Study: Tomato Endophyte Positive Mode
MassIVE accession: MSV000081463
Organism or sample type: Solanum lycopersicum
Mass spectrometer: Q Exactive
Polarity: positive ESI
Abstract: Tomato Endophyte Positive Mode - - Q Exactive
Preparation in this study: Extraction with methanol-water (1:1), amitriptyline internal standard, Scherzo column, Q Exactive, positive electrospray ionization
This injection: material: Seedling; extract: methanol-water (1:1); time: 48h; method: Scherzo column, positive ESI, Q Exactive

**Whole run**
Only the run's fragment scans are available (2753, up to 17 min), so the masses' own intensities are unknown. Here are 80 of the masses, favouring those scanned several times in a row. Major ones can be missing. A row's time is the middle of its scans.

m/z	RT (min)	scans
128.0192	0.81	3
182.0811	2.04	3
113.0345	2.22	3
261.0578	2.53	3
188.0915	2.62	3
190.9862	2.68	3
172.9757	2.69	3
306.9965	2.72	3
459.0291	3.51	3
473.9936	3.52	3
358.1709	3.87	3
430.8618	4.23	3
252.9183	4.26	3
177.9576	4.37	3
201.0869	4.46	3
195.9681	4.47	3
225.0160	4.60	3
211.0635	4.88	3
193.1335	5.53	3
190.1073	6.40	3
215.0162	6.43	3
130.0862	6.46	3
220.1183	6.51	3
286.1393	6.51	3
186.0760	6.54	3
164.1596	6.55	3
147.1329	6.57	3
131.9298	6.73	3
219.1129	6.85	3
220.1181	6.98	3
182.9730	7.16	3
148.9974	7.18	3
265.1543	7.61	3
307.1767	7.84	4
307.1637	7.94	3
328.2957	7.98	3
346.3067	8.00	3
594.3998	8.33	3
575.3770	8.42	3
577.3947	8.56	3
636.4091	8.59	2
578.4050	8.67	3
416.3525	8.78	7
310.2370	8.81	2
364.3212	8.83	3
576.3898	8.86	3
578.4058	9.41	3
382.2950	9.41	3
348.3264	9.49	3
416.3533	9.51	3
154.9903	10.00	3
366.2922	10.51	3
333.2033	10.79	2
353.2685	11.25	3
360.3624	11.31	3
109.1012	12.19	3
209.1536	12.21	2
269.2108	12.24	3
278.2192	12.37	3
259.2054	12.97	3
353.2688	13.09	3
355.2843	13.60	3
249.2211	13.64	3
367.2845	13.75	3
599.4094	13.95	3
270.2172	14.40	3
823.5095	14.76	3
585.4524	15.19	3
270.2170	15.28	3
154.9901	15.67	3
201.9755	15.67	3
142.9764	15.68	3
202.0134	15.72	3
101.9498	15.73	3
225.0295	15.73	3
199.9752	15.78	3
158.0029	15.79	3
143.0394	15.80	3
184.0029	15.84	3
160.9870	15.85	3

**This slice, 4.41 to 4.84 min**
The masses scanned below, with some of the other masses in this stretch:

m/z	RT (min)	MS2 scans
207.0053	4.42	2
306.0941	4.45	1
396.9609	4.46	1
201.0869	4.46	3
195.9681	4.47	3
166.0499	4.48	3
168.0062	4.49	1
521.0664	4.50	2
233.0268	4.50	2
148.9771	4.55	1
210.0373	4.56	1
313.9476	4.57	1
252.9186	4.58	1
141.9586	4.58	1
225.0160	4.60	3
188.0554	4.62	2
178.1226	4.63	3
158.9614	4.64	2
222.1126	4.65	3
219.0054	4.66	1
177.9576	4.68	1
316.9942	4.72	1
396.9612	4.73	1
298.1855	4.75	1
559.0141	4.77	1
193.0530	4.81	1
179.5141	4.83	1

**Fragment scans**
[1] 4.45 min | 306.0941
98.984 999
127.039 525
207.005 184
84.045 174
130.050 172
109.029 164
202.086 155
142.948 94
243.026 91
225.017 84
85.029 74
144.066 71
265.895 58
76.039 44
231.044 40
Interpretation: Low-mass fragments fit 144.066 C6H10NO3+, 130.050 C5H8NO3+, 127.039 C6H7O3+, 109.029 C6H5O2+, 85.029 C4H5O2+, 84.045 C4H6NO+. Tentative formulas, best first: C10H21KNO7+, score 0.16; C13H17NNaO6+, score 0.08.

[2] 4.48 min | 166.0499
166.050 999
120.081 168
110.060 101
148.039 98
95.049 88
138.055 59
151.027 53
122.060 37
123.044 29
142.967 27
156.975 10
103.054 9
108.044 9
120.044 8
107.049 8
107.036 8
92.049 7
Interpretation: Likely formula C8H7NO3 ([M+H]+, ion C8H8NO3+).
Ranked candidates for C8H7NO3 [M+H]+: Coixol, COc1ccc2nc(O)oc2c1, p=0.44; 5-methoxy-3H-1,3-benzoxazol-2-one, COc1ccc2oc(=O)[nH]c2c1, p=0.11; other, p=0.45
Assigned peaks: 92.049: C6H6N+ (loss of C2H2O3); 95.049: C6H7O+ (loss of C2HNO2); 107.049: C7H7O+ (loss of CHNO2); 108.044: C6H6NO+ (loss of C2H2O2); 110.060: C6H8NO+ (loss of C2O2); 120.044: C7H6NO+ (loss of CH2O2); 122.060: C7H8NO+ (loss of CO2); 123.044: C7H7O2+ (loss of HNCO); 138.055: C7H8NO2+ (loss of CO); 148.039: C8H6NO2+ (loss of H2O); 151.027: C7H5NO3+•; 166.050: C8H8NO3+ (precursor)

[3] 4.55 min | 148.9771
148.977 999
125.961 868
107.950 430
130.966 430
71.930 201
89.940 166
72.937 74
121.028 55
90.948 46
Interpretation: Likely iron adduct ion: FeC2H7NO3+.

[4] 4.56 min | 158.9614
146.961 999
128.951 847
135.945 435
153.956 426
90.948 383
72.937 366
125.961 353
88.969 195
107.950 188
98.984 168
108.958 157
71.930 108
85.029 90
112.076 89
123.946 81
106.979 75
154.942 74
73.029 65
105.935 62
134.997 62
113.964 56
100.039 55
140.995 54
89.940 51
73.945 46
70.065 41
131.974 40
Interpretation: Likely salt cluster ion.

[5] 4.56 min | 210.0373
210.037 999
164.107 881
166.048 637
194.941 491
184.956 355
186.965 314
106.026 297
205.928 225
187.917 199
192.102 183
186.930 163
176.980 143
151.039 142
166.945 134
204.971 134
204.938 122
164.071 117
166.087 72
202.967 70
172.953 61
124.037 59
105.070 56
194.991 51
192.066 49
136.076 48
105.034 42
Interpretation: Likely formula C7H9NO5 ([M+Na]+, ion C7H9NNaO5+). Some main peaks are unassigned, so the spectrum may be mixed.

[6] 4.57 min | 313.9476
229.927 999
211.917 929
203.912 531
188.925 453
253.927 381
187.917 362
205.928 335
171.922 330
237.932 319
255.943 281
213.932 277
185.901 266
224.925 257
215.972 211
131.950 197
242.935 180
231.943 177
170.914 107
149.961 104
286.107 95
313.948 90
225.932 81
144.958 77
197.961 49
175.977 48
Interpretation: Likely inorganic or metal-containing ion.

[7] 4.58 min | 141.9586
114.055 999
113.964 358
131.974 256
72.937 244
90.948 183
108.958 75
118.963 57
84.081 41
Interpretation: Likely inorganic or metal-containing ion.

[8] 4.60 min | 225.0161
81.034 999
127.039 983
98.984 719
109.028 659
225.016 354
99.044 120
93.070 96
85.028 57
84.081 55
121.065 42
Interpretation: Ion formula C6H10O7P+; adduct and structure open.
Ranked candidates: O=P1(O)OCC2OC(O)C(O)C(O)C2O1 as [M+H-H2O]+, p=0.06; O=C1C=CC(C(O)COP(=O)(O)O)O1 as [M+H]+, p=0.04; O=C1COP(=O)(O)OCC(O)C(O)C1O as [M+H-H2O]+, p=0.04; other, p=0.86
Assigned peaks: 81.034: C5H5O+ (loss of CH5O6P); 85.028: C4H5O2+ (loss of C2H5O5P); 98.984: H4O4P+ (loss of C6H6O3); 99.044: C5H7O2+ (loss of CH3O5P); 109.028: C6H5O2+; 127.039: C6H7O3+ (loss of H3PO4); 225.016: C6H10O7P+ (precursor)

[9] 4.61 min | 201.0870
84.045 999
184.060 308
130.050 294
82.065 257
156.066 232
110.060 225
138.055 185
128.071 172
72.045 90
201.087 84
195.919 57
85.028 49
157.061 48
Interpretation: Ion formula C8H13N2O4+; adduct and structure open. Class: Carboxylic acids and derivatives.
Assigned peaks: 72.045: C3H6NO+ (loss of C5H7NO3); 82.065: C5H8N+ (loss of C3H5NO4); 84.045: C4H6NO+ (loss of C4H7NO3); 85.028: C4H5O2+ (loss of C4H8N2O2); 110.060: C6H8NO+ (loss of C2H5NO3); 128.071: C6H10NO2+ (loss of C2H3NO2); 130.050: C5H8NO3+ (loss of C3H5NO); 138.055: C7H8NO2+ (loss of CH5NO2); 156.066: C7H10NO3+ (loss of CH3NO); 157.061: C6H9N2O3+ (loss of C2H4O); 184.060: C8H10NO4+ (loss of NH3); 201.087: C8H13N2O4+ (precursor)

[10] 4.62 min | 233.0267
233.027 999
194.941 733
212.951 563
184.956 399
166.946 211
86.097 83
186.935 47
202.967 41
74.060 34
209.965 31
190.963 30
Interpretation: Likely inorganic or metal-containing ion.

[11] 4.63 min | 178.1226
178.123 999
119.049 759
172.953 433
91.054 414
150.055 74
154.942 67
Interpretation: Ion formula C11H16NO+; adduct and structure open.
Ranked candidates for C11H16NO [M]+: (2-formylphenyl)methyl-trimethylazanium, C[N+](C)(C)Cc1ccccc1C=O, p=0.25; [(E)-2-(4-hydroxyphenyl)ethenyl]-trimethylazanium, C[N+](C)(C)C=Cc1ccc(O)cc1, p=0.06; trimethyl(phenacyl)azanium, C[N+](C)(C)CC(=O)c1ccccc1, p=0.05; trimethyl-(4-methylbenzoyl)azanium, Cc1ccc(C(=O)[N+](C)(C)C)cc1, p=0.04; other, p=0.60
Assigned peaks: 91.054: C7H7+ (loss of C4H9NO); 119.049: C8H7O+ (loss of C3H9N); 178.123: C11H16NO+ (precursor)

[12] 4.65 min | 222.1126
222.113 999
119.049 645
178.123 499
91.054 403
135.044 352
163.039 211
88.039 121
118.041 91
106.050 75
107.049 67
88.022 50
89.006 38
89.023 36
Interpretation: Ion formula C12H16NO3+; adduct and structure open.
Assigned peaks: 88.039: C3H6NO2+ (loss of C9H10O); 89.023: C3H5O3+ (loss of C9H11N); 91.054: C7H7+ (loss of C5H9NO3); 106.050: C3H8NO3+ (loss of C9H8); 107.049: C7H7O+ (loss of C5H9NO2); 118.041: C8H6O+•; 119.049: C8H7O+ (loss of C4H9NO2); 135.044: C8H7O2+ (loss of C4H9NO); 163.039: C9H7O3+ (loss of C3H9N); 178.123: C11H16NO+ (loss of CO2); 222.113: C12H16NO3+ (precursor)

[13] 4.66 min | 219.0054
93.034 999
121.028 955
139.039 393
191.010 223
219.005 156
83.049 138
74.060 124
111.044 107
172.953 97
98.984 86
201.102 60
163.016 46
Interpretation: Likely formula C7H7O6P ([M+H]+, ion C7H8O6P+).
Assigned peaks: 83.049: C5H7O+ (loss of C2HO5P); 93.034: C6H5O+ (loss of CH3O5P); 98.984: H4O4P+ (loss of C7H4O2); 111.044: C6H7O2+ (loss of CHO4P); 121.028: C7H5O2+ (loss of H3PO4); 139.039: C7H7O3+ (loss of HPO3); 163.016: C5H8O4P+ (loss of C2O2); 191.010: C6H8O5P+ (loss of CO); 219.005: C7H8O6P+ (precursor)

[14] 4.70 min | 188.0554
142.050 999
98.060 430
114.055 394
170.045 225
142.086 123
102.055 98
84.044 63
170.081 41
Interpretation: Elutes with scan 5, and the two masses fit one molecule, C7H9NO5, as [M+Na]+ there and [M+H]+ here. The ion is then C7H10NO5+.
Ranked candidates for C7H9NO5 [M+H]+: Macpca, O=C(O)CC(=O)NC1(C(=O)O)CC1, p=0.22; other, p=0.78
Assigned peaks: 84.044: C4H6NO+ (loss of C3H4O4); 98.060: C5H8NO+ (loss of C2H2O4); 102.055: C4H8NO2+ (loss of C3H2O3); 114.055: C5H8NO2+ (loss of C2H2O3); 142.050: C6H8NO3+ (loss of CH2O2); 170.045: C7H8NO4+ (loss of H2O)

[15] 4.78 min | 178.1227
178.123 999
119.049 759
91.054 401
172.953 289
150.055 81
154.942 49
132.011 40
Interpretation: Ion formula C11H16NO+; adduct and structure open.
Ranked candidates for C11H16NO [M]+: [(E)-2-(4-hydroxyphenyl)ethenyl]-trimethylazanium, C[N+](C)(C)C=Cc1ccc(O)cc1, p=0.12; trimethyl(phenacyl)azanium, C[N+](C)(C)CC(=O)c1ccccc1, p=0.10; trimethyl-(4-methylbenzoyl)azanium, Cc1ccc(C(=O)[N+](C)(C)C)cc1, p=0.06; (2-formylphenyl)methyl-trimethylazanium, C[N+](C)(C)Cc1ccccc1C=O, p=0.05; other, p=0.67
Assigned peaks: 91.054: C7H7+ (loss of C4H9NO); 119.049: C8H7O+ (loss of C3H9N); 178.123: C11H16NO+ (precursor)

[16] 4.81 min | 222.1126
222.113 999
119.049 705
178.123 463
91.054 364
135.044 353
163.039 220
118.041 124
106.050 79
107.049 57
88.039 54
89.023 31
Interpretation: Ion formula C12H16NO3+; adduct and structure open.
Assigned peaks: 88.039: C3H6NO2+ (loss of C9H10O); 89.023: C3H5O3+ (loss of C9H11N); 91.054: C7H7+ (loss of C5H9NO3); 106.050: C3H8NO3+ (loss of C9H8); 107.049: C7H7O+ (loss of C5H9NO2); 118.041: C8H6O+•; 119.049: C8H7O+ (loss of C4H9NO2); 135.044: C8H7O2+ (loss of C4H9NO); 163.039: C9H7O3+ (loss of C3H9N); 178.123: C11H16NO+ (loss of CO2); 222.113: C12H16NO3+ (precursor)

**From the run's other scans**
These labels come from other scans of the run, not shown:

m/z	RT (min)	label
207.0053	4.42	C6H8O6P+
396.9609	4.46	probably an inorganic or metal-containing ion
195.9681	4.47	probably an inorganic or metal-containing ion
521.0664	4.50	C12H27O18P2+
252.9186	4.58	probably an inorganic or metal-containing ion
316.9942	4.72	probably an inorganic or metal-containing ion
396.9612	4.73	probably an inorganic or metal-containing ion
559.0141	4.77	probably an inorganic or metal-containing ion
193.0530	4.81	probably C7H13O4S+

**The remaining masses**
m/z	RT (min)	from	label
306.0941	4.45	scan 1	unassigned
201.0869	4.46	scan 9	C8H13N2O4+
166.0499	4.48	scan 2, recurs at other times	probably C8H7NO3 [M+H]+ (perhaps background, or a peak's tail)
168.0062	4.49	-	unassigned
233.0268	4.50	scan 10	probably an inorganic or metal-containing ion
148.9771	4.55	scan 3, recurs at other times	probably an iron adduct ion (perhaps background, or a peak's tail)
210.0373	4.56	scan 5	probably C7H9NO5 [M+Na]+ (the spectrum may be mixed)
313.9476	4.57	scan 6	probably an inorganic or metal-containing ion
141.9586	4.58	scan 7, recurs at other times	probably an inorganic or metal-containing ion (perhaps background, or a peak's tail)
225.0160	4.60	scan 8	C6H10O7P+
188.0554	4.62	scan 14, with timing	probably [M+H]+ of the molecule that gives 210.0373 (C7H9NO5)
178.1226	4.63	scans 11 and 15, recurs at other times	C11H16NO+ (perhaps background, or a peak's tail)
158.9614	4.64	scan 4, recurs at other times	probably a salt cluster ion (perhaps background, or a peak's tail)
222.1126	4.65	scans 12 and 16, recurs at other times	C12H16NO3+ (perhaps background, or a peak's tail)
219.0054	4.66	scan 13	probably C7H7O6P [M+H]+
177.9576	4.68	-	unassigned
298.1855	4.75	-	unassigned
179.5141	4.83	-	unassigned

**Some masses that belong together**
- At 4.56 min, 2 masses probably come from one molecule, C7H9NO5: 210.0373 [M+Na]+ and 188.0554 [M+H]+.